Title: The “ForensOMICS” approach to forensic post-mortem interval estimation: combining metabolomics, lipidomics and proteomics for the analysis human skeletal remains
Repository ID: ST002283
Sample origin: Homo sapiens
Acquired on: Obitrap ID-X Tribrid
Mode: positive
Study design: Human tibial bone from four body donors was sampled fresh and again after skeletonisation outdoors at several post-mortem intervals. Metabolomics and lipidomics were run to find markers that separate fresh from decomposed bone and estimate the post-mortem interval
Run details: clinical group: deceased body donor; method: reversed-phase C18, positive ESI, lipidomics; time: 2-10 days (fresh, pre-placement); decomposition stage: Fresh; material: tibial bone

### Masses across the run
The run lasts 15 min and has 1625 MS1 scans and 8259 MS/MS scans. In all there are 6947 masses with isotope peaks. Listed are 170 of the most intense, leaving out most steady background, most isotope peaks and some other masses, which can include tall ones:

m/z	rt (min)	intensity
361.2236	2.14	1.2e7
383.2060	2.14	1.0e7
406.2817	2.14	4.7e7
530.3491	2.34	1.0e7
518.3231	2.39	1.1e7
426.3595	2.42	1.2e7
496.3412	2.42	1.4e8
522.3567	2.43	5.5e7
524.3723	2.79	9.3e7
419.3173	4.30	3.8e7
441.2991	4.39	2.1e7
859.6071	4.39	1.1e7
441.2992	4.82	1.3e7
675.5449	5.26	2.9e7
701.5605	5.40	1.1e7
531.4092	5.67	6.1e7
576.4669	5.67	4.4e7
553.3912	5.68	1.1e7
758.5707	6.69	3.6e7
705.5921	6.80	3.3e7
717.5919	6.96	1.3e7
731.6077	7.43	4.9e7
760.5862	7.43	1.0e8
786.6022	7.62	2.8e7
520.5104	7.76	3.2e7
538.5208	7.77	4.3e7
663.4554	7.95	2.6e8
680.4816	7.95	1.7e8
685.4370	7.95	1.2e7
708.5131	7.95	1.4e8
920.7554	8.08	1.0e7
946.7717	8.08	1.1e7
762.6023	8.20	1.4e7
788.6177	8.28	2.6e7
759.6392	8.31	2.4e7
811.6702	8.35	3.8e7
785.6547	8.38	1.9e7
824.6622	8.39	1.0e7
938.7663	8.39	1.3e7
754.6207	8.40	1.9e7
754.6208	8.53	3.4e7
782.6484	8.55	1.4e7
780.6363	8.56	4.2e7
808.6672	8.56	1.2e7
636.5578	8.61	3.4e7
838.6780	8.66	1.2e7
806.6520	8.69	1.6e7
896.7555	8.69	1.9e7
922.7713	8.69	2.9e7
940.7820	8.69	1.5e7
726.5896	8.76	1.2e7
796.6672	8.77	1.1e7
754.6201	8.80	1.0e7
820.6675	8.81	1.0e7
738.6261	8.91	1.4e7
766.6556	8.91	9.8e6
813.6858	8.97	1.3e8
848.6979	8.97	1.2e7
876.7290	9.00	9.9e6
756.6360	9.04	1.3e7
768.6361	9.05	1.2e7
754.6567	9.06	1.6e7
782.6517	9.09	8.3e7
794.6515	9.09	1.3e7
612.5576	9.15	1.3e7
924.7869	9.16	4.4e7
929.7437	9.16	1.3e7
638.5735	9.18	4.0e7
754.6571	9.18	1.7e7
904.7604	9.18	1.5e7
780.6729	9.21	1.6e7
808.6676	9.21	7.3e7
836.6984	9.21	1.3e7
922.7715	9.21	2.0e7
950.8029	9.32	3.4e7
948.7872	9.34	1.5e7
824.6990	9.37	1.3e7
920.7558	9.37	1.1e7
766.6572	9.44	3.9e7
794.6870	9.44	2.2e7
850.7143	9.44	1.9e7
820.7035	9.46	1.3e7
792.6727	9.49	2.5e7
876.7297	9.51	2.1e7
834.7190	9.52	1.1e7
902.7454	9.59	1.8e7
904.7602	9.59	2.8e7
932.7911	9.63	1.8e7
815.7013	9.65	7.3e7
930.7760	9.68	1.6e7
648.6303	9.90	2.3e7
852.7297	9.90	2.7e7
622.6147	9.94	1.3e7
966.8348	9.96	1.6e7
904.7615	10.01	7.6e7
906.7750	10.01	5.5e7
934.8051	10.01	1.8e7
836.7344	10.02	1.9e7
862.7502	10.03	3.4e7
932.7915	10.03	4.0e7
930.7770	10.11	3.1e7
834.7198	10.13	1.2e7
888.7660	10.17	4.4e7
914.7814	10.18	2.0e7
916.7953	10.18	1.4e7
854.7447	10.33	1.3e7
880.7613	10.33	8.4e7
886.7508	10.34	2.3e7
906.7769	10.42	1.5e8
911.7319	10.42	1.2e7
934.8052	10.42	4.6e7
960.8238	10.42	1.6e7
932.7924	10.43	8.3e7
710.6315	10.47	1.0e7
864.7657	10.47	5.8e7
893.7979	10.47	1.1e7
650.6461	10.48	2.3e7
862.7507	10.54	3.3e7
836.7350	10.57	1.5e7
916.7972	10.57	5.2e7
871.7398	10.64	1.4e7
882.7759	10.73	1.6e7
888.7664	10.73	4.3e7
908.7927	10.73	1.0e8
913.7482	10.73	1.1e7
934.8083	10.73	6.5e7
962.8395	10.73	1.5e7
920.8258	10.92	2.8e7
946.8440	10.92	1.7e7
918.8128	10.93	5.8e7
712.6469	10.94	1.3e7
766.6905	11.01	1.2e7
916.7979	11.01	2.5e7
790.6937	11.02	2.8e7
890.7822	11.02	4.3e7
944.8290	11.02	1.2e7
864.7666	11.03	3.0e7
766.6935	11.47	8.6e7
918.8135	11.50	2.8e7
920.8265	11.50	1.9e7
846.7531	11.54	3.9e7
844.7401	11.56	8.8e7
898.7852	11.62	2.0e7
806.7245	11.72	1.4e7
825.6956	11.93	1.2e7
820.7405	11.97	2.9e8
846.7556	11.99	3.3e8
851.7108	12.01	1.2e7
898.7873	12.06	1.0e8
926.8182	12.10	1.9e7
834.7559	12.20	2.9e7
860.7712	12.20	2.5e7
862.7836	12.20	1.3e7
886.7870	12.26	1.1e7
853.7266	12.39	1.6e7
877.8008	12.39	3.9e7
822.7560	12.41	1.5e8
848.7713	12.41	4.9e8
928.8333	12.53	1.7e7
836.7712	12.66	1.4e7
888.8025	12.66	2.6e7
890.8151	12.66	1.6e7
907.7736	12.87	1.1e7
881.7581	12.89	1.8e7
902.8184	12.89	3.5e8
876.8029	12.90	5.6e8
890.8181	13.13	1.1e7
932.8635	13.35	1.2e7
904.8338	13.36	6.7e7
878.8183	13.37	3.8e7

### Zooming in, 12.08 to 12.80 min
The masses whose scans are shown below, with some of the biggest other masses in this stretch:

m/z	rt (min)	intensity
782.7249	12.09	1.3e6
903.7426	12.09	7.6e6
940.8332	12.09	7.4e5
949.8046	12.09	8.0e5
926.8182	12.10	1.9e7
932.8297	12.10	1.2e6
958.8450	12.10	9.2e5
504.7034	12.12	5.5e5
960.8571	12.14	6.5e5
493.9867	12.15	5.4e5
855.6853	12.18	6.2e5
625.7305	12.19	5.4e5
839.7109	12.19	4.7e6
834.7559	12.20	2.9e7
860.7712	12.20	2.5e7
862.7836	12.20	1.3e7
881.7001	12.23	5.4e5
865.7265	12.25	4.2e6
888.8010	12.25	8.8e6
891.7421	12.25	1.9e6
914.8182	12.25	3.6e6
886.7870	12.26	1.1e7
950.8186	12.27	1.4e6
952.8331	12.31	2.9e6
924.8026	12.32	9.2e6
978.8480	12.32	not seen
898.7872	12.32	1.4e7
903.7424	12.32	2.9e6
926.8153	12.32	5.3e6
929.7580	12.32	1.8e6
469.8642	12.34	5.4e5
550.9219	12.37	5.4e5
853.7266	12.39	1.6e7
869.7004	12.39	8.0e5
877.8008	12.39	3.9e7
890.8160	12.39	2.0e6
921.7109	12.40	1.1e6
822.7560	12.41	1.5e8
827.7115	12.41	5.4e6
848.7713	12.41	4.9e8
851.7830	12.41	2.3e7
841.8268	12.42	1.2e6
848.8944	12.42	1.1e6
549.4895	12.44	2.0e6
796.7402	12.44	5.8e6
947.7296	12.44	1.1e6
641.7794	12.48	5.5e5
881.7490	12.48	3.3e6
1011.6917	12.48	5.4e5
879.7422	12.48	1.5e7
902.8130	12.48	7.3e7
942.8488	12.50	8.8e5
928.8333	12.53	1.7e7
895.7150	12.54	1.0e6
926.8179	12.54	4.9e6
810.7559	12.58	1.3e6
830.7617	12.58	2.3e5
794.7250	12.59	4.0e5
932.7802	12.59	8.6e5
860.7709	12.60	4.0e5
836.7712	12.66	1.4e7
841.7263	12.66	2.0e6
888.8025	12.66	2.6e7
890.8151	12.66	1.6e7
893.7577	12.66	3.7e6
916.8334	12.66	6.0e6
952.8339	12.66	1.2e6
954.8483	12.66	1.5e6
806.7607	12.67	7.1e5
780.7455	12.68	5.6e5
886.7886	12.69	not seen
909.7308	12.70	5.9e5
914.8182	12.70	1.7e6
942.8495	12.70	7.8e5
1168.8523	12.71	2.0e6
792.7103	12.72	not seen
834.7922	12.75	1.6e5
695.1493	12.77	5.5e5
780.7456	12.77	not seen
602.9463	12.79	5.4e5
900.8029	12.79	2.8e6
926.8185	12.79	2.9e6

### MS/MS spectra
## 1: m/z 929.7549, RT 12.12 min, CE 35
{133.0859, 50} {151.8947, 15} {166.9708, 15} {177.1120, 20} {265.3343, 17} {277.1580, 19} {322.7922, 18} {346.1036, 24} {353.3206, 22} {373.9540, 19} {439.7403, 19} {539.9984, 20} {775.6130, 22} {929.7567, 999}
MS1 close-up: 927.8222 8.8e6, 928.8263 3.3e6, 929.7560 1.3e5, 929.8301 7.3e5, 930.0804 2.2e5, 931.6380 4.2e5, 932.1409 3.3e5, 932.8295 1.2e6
Best ion formula, uncertain: C59H102NaO6+. A better scan would help confirm this. The spectrum may be mixed.

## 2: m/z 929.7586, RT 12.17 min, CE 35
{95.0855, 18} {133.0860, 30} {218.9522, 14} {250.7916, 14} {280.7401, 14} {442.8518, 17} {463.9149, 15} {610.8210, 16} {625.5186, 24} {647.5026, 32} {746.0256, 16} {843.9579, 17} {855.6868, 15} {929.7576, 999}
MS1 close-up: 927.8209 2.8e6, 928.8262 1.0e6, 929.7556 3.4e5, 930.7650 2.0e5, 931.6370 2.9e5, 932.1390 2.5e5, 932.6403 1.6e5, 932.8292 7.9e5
Best ion formula, uncertain: C61H101O6+. A better scan would help confirm this.

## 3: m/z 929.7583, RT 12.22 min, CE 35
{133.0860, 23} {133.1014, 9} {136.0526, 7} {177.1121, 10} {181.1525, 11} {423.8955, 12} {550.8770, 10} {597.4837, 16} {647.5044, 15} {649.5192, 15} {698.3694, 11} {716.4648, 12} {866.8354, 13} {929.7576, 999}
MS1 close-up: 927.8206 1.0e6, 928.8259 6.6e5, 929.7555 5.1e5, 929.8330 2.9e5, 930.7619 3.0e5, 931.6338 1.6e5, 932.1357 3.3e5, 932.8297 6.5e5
Best ion formula, uncertain: C61H101O6+. A better scan would help confirm this.

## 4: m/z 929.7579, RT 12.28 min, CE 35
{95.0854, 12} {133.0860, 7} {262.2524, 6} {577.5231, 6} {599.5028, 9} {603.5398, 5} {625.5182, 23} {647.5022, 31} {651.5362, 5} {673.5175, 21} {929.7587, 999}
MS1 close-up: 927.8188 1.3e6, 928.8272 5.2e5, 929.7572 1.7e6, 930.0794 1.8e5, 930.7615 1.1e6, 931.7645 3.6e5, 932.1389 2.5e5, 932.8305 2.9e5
Ion C59H102NaO6+, likely [M+Na]+ of C59H102O6; structure open. Confidence 0.97. Class: Glycerolipids.
Annotated peaks: 929.7587 = C59H102NaO6+ (precursor) | 673.5175 = C43H70NaO4+ | 651.5362 = C43H71O4+ | 95.0854 = C7H11+

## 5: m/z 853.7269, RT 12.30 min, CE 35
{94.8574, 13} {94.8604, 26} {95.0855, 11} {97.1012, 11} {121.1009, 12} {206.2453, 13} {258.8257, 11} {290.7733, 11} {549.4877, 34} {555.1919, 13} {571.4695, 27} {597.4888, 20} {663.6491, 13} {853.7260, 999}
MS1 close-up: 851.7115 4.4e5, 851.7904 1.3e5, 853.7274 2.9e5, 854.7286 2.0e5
Composition C53H98NaO6+; not identified further. This ion alone may not settle the call.

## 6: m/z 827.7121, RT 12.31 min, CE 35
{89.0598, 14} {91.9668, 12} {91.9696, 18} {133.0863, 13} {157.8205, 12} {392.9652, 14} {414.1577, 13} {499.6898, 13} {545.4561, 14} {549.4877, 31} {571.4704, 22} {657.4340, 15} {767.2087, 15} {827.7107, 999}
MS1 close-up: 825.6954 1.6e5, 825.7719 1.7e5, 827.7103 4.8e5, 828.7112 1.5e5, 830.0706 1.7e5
Best ion formula, uncertain: C51H96NaO6+. A better scan would help confirm this.

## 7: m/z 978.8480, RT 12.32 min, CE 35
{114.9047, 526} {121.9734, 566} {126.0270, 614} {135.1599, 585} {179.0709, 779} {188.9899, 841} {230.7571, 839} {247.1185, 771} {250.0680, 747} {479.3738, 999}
Ion C63H112NO6+, likely [M+NH4]+ of C63H108O6; structure open. Some main peaks are unassigned, so the spectrum may be mixed.

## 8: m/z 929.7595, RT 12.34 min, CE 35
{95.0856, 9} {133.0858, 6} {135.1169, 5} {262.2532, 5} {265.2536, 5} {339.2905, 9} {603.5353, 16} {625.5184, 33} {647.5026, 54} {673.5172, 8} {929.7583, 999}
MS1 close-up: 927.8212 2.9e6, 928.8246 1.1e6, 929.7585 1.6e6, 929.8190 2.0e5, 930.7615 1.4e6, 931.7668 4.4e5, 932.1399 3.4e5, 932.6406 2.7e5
Best ion formula, uncertain: C59H102NaO6+.
Annotated peaks: 929.7583 = C59H102NaO6+ (precursor) | 673.5172 = C43H70NaO4+ | 339.2905 = C21H39O3+ | 265.2536 = C18H33O+ | 135.1169 = C10H15+ | 95.0856 = C7H11+

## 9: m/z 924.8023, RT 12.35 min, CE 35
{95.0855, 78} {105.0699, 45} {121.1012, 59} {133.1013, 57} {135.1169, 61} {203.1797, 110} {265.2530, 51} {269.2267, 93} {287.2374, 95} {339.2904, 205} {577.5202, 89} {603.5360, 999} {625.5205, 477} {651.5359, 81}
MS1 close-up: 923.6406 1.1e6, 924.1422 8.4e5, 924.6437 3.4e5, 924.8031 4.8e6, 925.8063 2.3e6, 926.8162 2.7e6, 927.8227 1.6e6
Comes out with scan 4, and together they fit one molecule, C59H102O6, as [M+Na]+ there and [M+NH4]+ here. That would make the ion C59H106NO6+.
Annotated peaks: 651.5359 = C43H71O4+ | 625.5205 = C41H69O4+ | 603.5360 = C39H71O4+ | 577.5202 = C37H69O4+ | 339.2904 = C21H39O3+ | 287.2374 = C20H31O+ | 269.2267 = C20H29+ | 265.2530 = C18H33O+ | 203.1797 = C15H23+ | 135.1169 = C10H15+ | 121.1012 = C9H13+ | 105.0699 = C8H9+ | 95.0855 = C7H11+

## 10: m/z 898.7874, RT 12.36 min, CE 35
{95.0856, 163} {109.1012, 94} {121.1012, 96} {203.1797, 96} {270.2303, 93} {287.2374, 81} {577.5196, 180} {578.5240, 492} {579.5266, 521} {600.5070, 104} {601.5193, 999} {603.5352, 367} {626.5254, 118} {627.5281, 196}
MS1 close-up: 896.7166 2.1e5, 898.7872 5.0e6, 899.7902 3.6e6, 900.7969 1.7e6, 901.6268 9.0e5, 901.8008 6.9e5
Best ion formula, uncertain: C57H104NO6+.
Annotated peaks: 626.5254 = C41H70O4+• | 603.5352 = C39H71O4+ | 601.5193 = C39H69O4+ | 577.5196 = C37H69O4+ | 287.2374 = C20H31O+ | 203.1797 = C15H23+ | 121.1012 = C9H13+ | 109.1012 = C8H13+ | 95.0856 = C7H11+

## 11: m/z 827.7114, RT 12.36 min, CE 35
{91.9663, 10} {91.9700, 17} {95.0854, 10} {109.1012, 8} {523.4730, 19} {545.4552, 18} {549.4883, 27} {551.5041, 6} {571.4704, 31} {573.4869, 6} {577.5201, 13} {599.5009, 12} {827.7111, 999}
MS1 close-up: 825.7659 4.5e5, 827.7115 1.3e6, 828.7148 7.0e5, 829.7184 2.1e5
Ion C51H96NaO6+, likely [M+Na]+ of C51H96O6; structure open. Confidence 0.86.
Annotated peaks: 827.7111 = C51H96NaO6+ (precursor) | 599.5009 = C37H68NaO4+ | 577.5201 = C37H69O4+ | 571.4704 = C35H64NaO4+ | 551.5041 = C35H67O4+ | 549.4883 = C35H65O4+ | 523.4730 = C33H63O4+ | 109.1012 = C8H13+ | 95.0854 = C7H11+

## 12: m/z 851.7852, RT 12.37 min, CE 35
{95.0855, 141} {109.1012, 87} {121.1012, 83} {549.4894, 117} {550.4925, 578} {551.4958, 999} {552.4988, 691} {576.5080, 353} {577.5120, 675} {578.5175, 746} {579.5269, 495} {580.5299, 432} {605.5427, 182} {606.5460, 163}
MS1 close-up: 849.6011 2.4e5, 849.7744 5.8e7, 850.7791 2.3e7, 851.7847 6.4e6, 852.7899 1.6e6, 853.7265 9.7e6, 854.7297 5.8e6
Best ion formula, uncertain: C52H103N2O6+. This ion alone may not settle the call.

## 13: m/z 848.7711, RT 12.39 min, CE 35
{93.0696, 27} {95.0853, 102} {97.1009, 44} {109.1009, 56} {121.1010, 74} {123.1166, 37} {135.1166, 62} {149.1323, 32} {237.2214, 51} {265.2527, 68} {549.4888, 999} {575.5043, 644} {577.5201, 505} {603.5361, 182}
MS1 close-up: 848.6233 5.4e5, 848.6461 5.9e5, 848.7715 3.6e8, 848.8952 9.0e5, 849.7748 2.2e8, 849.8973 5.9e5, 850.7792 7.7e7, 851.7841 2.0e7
Elutes with scan 5, and together they fit one molecule, C53H98O6, as [M+Na]+ there and [M+NH4]+ here. Lipid: TG 50:2 (C53H98O6, [M+NH4]+). Only the total of carbons and double bonds is known.
Annotated peaks: 603.5361 = C39H71O4+ | 577.5201 = C37H69O4+ | 575.5043 = C37H67O4+ | 549.4888 = C35H65O4+ | 265.2527 = C18H33O+ | 237.2214 = C16H29O+ | 135.1166 = C10H15+ | 121.1010 = C9H13+ | 109.1009 = C8H13+ | 97.1009 = C7H13+ | 95.0853 = C7H11+

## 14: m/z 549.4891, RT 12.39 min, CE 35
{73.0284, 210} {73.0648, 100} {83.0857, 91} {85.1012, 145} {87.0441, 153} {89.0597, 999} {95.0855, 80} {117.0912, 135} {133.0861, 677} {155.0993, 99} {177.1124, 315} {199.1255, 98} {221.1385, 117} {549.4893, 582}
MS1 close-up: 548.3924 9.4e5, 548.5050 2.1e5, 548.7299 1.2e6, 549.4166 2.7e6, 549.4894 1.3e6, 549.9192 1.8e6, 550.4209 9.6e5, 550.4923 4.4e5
Comes out with scan 13, whose fragments include this mass, so it may be a piece broken off in the ion source. Without that clue: Best ion formula, uncertain: C35H65O4+. This spectrum alone may not be enough to confirm it. Confidence 0.72. The spectrum may be mixed.
Annotated peaks: 549.4893 = C35H65O4+ (precursor) | 117.0912 = C6H13O2+ | 95.0855 = C7H11+ | 87.0441 = C4H7O2+ | 85.1012 = C6H13+ | 83.0857 = C6H11+ | 73.0648 = C4H9O+ | 73.0284 = C3H5O2+

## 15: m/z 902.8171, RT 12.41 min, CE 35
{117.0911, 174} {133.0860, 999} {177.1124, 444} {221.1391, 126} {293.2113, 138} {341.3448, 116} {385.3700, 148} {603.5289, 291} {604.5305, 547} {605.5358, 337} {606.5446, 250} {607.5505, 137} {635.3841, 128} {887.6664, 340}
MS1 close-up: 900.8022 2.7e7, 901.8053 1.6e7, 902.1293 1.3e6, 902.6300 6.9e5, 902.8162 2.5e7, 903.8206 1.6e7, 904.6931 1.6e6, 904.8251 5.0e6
Best ion formula, uncertain: C57H108NO6+. Confidence 0.73.
Annotated peaks: 606.5446 = C38H72NO4+ | 605.5358 = C38H71NO4+• | 604.5305 = C38H70NO4+ | 385.3700 = C27H47N+• | 293.2113 = C18H29O3+ | 117.0911 = C6H13O2+

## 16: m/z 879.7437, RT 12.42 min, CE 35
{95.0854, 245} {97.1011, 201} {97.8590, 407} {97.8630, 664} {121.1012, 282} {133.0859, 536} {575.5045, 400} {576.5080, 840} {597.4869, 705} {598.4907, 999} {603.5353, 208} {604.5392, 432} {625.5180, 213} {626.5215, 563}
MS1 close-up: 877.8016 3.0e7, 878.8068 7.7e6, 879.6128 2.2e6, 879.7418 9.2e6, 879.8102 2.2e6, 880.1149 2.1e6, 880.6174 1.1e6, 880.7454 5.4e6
Best ion formula, uncertain: C55H100NaO6+. A better scan would help confirm this. Confidence 0.90.
Annotated peaks: 603.5353 = C39H71O4+ | 575.5045 = C37H67O4+ | 121.1012 = C9H13+ | 97.1011 = C7H13+ | 95.0854 = C7H11+

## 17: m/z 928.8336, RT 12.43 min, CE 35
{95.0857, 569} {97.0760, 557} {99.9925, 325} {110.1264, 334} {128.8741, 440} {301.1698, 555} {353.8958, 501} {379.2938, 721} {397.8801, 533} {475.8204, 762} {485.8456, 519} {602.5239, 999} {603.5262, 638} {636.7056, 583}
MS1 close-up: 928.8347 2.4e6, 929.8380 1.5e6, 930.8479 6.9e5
Best ion formula, uncertain: C59H110NO6+.

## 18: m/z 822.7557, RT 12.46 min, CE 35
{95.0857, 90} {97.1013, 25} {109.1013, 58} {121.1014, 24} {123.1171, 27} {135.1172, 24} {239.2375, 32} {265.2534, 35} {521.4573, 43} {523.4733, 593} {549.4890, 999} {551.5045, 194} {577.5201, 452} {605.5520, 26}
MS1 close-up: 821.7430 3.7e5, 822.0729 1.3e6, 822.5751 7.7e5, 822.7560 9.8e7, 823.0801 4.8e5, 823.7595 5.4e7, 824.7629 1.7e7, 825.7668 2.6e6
Comes out with scan 11, and together they fit one molecule, C51H96O6, as [M+Na]+ there and [M+NH4]+ here. triacylglycerol; TG 48:1; C51H96O6; [M+NH4]+.
Annotated peaks: 577.5201 = C37H69O4+ | 551.5045 = C35H67O4+ | 549.4890 = C35H65O4+ | 523.4733 = C33H63O4+ | 521.4573 = C33H61O4+ | 109.1013 = C8H13+ | 95.0857 = C7H11+

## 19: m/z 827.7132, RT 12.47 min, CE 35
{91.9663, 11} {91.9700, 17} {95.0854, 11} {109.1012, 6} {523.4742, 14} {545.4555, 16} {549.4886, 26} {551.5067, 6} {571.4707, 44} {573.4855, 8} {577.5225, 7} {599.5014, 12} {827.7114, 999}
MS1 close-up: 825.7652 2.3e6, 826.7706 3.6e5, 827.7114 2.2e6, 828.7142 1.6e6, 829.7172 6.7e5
Appears at about the same time as scan 18, and the two masses fit one molecule, C51H96O6, as [M+NH4]+ there and [M+Na]+ here. So this ion is probably C51H96NaO6+.
Annotated peaks: 827.7114 = C51H96NaO6+ (precursor) | 599.5014 = C37H68NaO4+ | 571.4707 = C35H64NaO4+ | 549.4886 = C35H65O4+ | 523.4742 = C33H63O4+ | 109.1012 = C8H13+ | 95.0854 = C7H11+

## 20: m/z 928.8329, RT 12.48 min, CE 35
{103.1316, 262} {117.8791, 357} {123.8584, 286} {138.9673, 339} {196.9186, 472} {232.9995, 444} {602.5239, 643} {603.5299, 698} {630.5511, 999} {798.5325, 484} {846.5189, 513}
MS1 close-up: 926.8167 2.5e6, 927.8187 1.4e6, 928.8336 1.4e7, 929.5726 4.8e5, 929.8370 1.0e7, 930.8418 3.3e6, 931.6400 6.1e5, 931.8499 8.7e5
Best ion formula, uncertain: C59H110NO6+. Some main peaks are unassigned, so the spectrum may be mixed.

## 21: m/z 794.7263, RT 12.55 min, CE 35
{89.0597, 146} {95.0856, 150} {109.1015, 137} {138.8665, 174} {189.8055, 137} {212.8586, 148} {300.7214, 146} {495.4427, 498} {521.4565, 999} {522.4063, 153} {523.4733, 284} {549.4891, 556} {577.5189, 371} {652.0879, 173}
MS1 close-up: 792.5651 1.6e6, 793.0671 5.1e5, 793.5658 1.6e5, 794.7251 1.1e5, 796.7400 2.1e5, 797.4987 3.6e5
[M+NH4]+ of TG 46:1, C49H92O6 (rule-based lipid annotation).
Annotated peaks: 577.5189 = C37H69O4+ | 549.4891 = C35H65O4+ | 523.4733 = C33H63O4+ | 521.4565 = C33H61O4+ | 495.4427 = C31H59O4+ | 109.1015 = C8H13+ | 95.0856 = C7H11+

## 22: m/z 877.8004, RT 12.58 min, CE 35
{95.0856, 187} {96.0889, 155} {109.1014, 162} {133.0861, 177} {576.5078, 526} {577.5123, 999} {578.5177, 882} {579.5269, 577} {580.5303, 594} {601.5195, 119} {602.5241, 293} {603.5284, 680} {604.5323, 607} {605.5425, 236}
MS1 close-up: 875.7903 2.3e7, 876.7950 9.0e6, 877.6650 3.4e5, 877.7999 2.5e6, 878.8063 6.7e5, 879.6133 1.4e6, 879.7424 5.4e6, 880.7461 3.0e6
Composition C54H105N2O6+; not identified further. This ion alone may not settle the call. Confidence 0.96.
Annotated peaks: 604.5323 = C38H70NO4+ | 603.5284 = C34H71N2O6+ | 580.5303 = C36H70NO4+ | 109.1014 = C8H13+ | 95.0856 = C7H11+

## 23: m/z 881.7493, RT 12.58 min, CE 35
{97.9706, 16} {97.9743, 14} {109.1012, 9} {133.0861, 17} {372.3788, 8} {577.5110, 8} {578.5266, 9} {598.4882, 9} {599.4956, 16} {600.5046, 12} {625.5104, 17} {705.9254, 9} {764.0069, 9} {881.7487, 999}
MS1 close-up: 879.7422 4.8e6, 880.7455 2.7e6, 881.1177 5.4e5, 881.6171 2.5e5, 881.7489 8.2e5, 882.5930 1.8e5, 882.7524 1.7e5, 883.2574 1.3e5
Best ion formula, uncertain: C55H100NaO6+. What was isolated is the M+2 isotope of that ion.

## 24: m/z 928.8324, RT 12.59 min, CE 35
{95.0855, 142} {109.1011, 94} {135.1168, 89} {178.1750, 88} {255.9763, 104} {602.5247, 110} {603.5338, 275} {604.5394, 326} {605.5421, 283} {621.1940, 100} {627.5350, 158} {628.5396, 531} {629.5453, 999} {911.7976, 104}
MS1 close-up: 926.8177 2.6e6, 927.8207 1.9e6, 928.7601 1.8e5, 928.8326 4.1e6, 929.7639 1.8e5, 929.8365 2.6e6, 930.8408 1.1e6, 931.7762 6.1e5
Composition C59H110NO6+; not identified further.

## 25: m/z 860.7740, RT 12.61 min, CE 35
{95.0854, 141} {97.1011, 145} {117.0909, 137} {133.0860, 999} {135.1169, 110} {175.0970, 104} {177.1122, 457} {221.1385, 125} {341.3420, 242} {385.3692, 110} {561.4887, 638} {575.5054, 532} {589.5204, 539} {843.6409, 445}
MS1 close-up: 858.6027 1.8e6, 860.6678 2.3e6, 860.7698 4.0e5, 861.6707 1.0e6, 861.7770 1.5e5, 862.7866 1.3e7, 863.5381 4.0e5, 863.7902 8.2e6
Ion C54H102NO6+, likely [M+NH4]+ of C54H98O6; structure open. Confidence 0.76. The spectrum may be mixed.
Annotated peaks: 589.5204 = C38H69O4+ | 575.5054 = C37H67O4+ | 561.4887 = C36H65O4+ | 385.3692 = C24H49O3+ | 341.3420 = C22H45O2+ | 175.0970 = C8H15O4+ | 135.1169 = C10H15+ | 117.0909 = C6H13O2+ | 97.1011 = C7H13+ | 95.0854 = C7H11+

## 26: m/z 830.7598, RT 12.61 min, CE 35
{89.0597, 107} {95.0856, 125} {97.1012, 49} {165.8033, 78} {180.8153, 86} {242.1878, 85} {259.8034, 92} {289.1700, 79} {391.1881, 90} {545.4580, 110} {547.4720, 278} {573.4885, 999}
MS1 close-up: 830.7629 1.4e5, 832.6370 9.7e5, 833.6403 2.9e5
Best ion formula, uncertain: C53H100NO5+.
Annotated peaks: 573.4885 = C37H65O4+ | 547.4720 = C35H63O4+ | 545.4580 = C35H61O4+ | 97.1012 = C7H13+ | 95.0856 = C7H11+

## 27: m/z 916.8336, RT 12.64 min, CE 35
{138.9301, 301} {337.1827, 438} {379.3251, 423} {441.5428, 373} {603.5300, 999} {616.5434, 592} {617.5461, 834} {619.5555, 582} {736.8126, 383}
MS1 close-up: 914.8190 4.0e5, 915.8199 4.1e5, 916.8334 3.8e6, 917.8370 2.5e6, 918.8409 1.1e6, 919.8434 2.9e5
Composition C58H110NO6+; not identified further.

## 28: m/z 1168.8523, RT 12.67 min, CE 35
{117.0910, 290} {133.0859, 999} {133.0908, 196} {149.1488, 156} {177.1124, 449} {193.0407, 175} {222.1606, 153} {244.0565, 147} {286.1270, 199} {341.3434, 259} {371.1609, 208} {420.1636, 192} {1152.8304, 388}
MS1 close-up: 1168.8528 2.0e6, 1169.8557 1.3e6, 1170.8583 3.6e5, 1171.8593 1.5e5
[M+NH4]+ of C58H118O21; a weak lead is CCCCCCCCCCCCCCCCCCOCCOCCOCCOCCOCCOCCOCCOCCOCCOCCOCCOCCOCCOCCOCCOCCOCCOCCOCCOCCO or something close to it. A better scan would help confirm this. Confidence 0.51.
Annotated peaks: 222.1606 = C14H22O2+• | 117.0910 = C6H13O2+

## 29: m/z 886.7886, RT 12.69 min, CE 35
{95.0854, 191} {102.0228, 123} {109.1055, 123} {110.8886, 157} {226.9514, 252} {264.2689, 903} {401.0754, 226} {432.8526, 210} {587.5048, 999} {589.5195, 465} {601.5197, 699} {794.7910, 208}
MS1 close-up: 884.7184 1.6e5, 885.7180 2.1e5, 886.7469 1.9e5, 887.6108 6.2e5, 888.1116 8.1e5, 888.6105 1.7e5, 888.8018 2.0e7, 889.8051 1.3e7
Composition C56H104NO6+; not identified further. Confidence 0.99.
Annotated peaks: 794.7910 = C55H102O2+• | 601.5197 = C39H69O4+ | 589.5195 = C38H69O4+ | 587.5048 = C38H67O4+ | 264.2689 = C18H34N+ | 95.0854 = C7H11+

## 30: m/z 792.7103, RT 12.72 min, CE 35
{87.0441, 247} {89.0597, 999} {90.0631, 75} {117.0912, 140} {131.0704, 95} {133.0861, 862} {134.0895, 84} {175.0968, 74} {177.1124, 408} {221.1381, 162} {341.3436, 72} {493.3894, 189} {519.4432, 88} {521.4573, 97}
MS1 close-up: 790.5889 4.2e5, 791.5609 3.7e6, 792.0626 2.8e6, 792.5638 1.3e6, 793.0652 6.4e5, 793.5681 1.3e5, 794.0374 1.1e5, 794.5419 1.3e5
Best ion formula, uncertain: C49H94NO6+.
Annotated peaks: 521.4573 = C33H61O4+ | 519.4432 = C33H59O4+ | 493.3894 = C30H53O5+ | 175.0968 = C8H15O4+ | 131.0704 = C6H11O3+ | 117.0912 = C6H13O2+ | 87.0441 = C4H7O2+

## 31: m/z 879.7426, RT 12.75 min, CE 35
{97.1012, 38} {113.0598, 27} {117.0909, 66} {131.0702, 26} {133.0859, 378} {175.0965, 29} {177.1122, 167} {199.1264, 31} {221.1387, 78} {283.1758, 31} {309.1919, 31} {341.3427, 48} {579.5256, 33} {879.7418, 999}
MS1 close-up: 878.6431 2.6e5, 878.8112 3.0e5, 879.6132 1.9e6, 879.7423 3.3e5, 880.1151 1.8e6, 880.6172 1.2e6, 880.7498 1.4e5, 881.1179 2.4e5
Ion C55H100NaO6+, likely [M+Na]+ of C55H100O6; structure open. A better scan would help confirm this. Confidence 0.91. The spectrum may be mixed.
Annotated peaks: 879.7418 = C55H100NaO6+ (precursor) | 341.3427 = C22H45O2+ | 175.0965 = C8H15O4+ | 131.0702 = C6H11O3+ | 117.0909 = C6H13O2+ | 113.0598 = C6H9O2+ | 97.1012 = C7H13+

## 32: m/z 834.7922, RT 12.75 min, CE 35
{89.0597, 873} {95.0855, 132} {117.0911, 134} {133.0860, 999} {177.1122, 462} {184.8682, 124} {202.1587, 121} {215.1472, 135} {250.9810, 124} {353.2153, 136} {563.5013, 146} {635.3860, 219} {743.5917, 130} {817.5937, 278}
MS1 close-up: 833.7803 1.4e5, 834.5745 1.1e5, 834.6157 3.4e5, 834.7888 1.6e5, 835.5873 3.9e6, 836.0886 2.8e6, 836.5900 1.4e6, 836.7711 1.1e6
Best ion formula, uncertain: C53H104NO5+. The spectrum may be mixed.
Annotated peaks: 563.5013 = C36H67O4+ | 202.1587 = C14H20N+ | 117.0911 = C6H13O2+ | 95.0855 = C7H11+

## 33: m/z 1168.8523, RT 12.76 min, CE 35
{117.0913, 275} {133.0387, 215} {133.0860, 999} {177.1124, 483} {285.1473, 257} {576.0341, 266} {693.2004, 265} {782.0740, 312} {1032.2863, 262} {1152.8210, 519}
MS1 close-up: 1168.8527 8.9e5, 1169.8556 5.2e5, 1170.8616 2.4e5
Best ion formula, uncertain: C58H122NO21+. Confidence 0.59.
Annotated peaks: 1152.8210 = C57H118NO21+ | 117.0913 = C6H13O2+

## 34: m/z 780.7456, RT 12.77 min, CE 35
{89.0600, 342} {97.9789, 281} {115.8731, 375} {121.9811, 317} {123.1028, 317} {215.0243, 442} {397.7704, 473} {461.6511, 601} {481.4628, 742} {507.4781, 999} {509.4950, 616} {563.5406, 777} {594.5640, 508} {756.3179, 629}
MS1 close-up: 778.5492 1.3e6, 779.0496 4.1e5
Best ion formula, uncertain: C49H98NO5+.

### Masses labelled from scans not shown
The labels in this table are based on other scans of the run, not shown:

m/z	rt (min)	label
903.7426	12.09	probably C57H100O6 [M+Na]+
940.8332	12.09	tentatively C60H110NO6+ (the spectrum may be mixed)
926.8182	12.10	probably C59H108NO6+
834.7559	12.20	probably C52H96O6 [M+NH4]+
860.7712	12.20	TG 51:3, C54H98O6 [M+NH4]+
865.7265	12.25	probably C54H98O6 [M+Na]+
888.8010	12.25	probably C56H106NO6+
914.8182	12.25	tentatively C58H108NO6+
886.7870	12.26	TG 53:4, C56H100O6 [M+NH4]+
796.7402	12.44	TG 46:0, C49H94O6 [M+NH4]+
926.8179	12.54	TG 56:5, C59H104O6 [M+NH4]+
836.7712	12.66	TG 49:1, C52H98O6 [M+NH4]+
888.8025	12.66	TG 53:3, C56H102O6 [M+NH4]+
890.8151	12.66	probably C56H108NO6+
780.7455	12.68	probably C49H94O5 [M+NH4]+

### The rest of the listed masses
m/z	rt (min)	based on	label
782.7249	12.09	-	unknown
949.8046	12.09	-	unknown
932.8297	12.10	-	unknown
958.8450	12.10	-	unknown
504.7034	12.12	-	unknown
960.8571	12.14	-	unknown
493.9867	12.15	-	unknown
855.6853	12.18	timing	probably [M+K]+ of the molecule that gives 834.7559 (C52H96O6)
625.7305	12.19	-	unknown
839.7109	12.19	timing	probably [M+Na]+ of the molecule that gives 834.7559 (C52H96O6)
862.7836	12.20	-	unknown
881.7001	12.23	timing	probably [M+K]+ of the molecule that gives 860.7712 (TG 51:3)
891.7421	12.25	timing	probably [M+Na]+ of the molecule that gives 886.7870 (TG 53:4)
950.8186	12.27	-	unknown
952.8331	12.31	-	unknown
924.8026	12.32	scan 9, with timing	probably [M+NH4]+ of the molecule that gives 929.7580 (C59H102O6)
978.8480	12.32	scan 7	probably C63H108O6 [M+NH4]+ (the spectrum may be mixed) (not in the survey scan, so doubtful)
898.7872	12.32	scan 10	tentatively C57H104NO6+
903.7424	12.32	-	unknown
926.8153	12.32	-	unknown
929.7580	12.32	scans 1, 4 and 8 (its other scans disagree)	probably C59H102O6 [M+Na]+
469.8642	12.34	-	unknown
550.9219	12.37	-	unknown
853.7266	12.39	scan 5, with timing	probably [M+Na]+ of the molecule that gives 848.7713 (TG 50:2)
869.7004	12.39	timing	probably [M+K]+ of the molecule that gives 848.7713 (TG 50:2)
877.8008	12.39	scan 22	probably C54H105N2O6+
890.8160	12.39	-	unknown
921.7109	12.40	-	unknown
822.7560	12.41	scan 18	TG 48:1, C51H96O6 [M+NH4]+
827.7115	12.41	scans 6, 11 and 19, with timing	probably [M+Na]+ of the molecule that gives 822.7560 (TG 48:1)
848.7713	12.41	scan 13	TG 50:2, C53H98O6 [M+NH4]+
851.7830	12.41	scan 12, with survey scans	probably an isotope peak of 848.7713, and not the ion that its scan alone suggests
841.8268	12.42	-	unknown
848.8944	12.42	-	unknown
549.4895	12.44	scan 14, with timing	C35H65O4+, probably an in-source fragment of the molecule that gives 848.7713 (TG 50:2)
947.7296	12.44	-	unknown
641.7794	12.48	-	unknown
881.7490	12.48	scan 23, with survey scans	probably an isotope peak of 879.7422
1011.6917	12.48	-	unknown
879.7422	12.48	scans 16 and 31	probably C55H100O6 [M+Na]+ (the spectrum may be mixed)
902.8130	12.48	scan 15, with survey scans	probably an isotope peak of 900.8025, and not the ion that its scan alone suggests
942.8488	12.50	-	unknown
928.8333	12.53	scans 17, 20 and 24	tentatively C59H110NO6+
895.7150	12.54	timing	probably [M+K]+ of the molecule that gives 879.7422 (C55H100O6)
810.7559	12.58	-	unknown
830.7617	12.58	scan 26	tentatively C53H100NO5+
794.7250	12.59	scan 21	TG 46:1, C49H92O6 [M+NH4]+
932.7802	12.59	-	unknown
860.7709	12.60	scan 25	probably C54H98O6 [M+NH4]+ (the spectrum may be mixed)
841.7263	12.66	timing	probably [M+Na]+ of the molecule that gives 836.7712 (TG 49:1)
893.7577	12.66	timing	probably [M+Na]+ of the molecule that gives 888.8025 (TG 53:3)
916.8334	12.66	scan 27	probably C58H110NO6+
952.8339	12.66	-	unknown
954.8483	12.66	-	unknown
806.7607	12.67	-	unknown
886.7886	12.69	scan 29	C56H104NO6+ (not in the survey scan, so doubtful)
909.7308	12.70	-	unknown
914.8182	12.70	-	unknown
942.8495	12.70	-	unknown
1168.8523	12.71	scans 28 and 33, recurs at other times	tentatively CCCCCCCCCCCCCCCCCCOCCOCCOCCOCCOCCOCCOCCOCCOCCOCCOCCOCCOCCOCCOCCOCCOCCOCCOCCOCCO or an isomer, C58H118O21 [M+NH4]+, usually a lab contaminant (perhaps background, or a peak's tail)
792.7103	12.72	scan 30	tentatively C49H94NO6+ (not in the survey scan, so doubtful)
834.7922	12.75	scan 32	tentatively C53H104NO5+ (the spectrum may be mixed)
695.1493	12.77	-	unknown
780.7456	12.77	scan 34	tentatively C49H98NO5+ (not in the survey scan, so doubtful)
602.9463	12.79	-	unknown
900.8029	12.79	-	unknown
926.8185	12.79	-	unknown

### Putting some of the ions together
- At 12.20 min, 2 masses probably come from one molecule, TG 51:3 (C54H98O6): 860.7712 [M+NH4]+ and 881.7001 [M+K]+.
- At 12.20 min, 3 masses probably come from one molecule, C52H96O6: 834.7559 [M+NH4]+, 839.7109 [M+Na]+ and 855.6853 [M+K]+.
- At 12.26 min, 2 masses probably come from one molecule, TG 53:4 (C56H100O6): 886.7870 [M+NH4]+ and 891.7421 [M+Na]+.
- At 12.32 min, 2 masses probably come from one molecule, C59H102O6: 929.7580 [M+Na]+ and 924.8026 [M+NH4]+.
- At 12.41 min, 4 masses probably come from one molecule, TG 50:2 (C53H98O6): 848.7713 [M+NH4]+, 853.7266 [M+Na]+, 869.7004 [M+K]+ and 549.4895 fragment.
- At 12.41 min, 2 masses probably come from one molecule, TG 48:1 (C51H96O6): 822.7560 [M+NH4]+ and 827.7115 [M+Na]+.
- At 12.48 min, 2 masses probably come from one molecule, C55H100O6: 879.7422 [M+Na]+ and 895.7150 [M+K]+.
- At 12.66 min, 2 masses probably come from one molecule, TG 53:3 (C56H102O6): 888.8025 [M+NH4]+ and 893.7577 [M+Na]+.
- At 12.66 min, 2 masses probably come from one molecule, TG 49:1 (C52H98O6): 836.7712 [M+NH4]+ and 841.7263 [M+Na]+.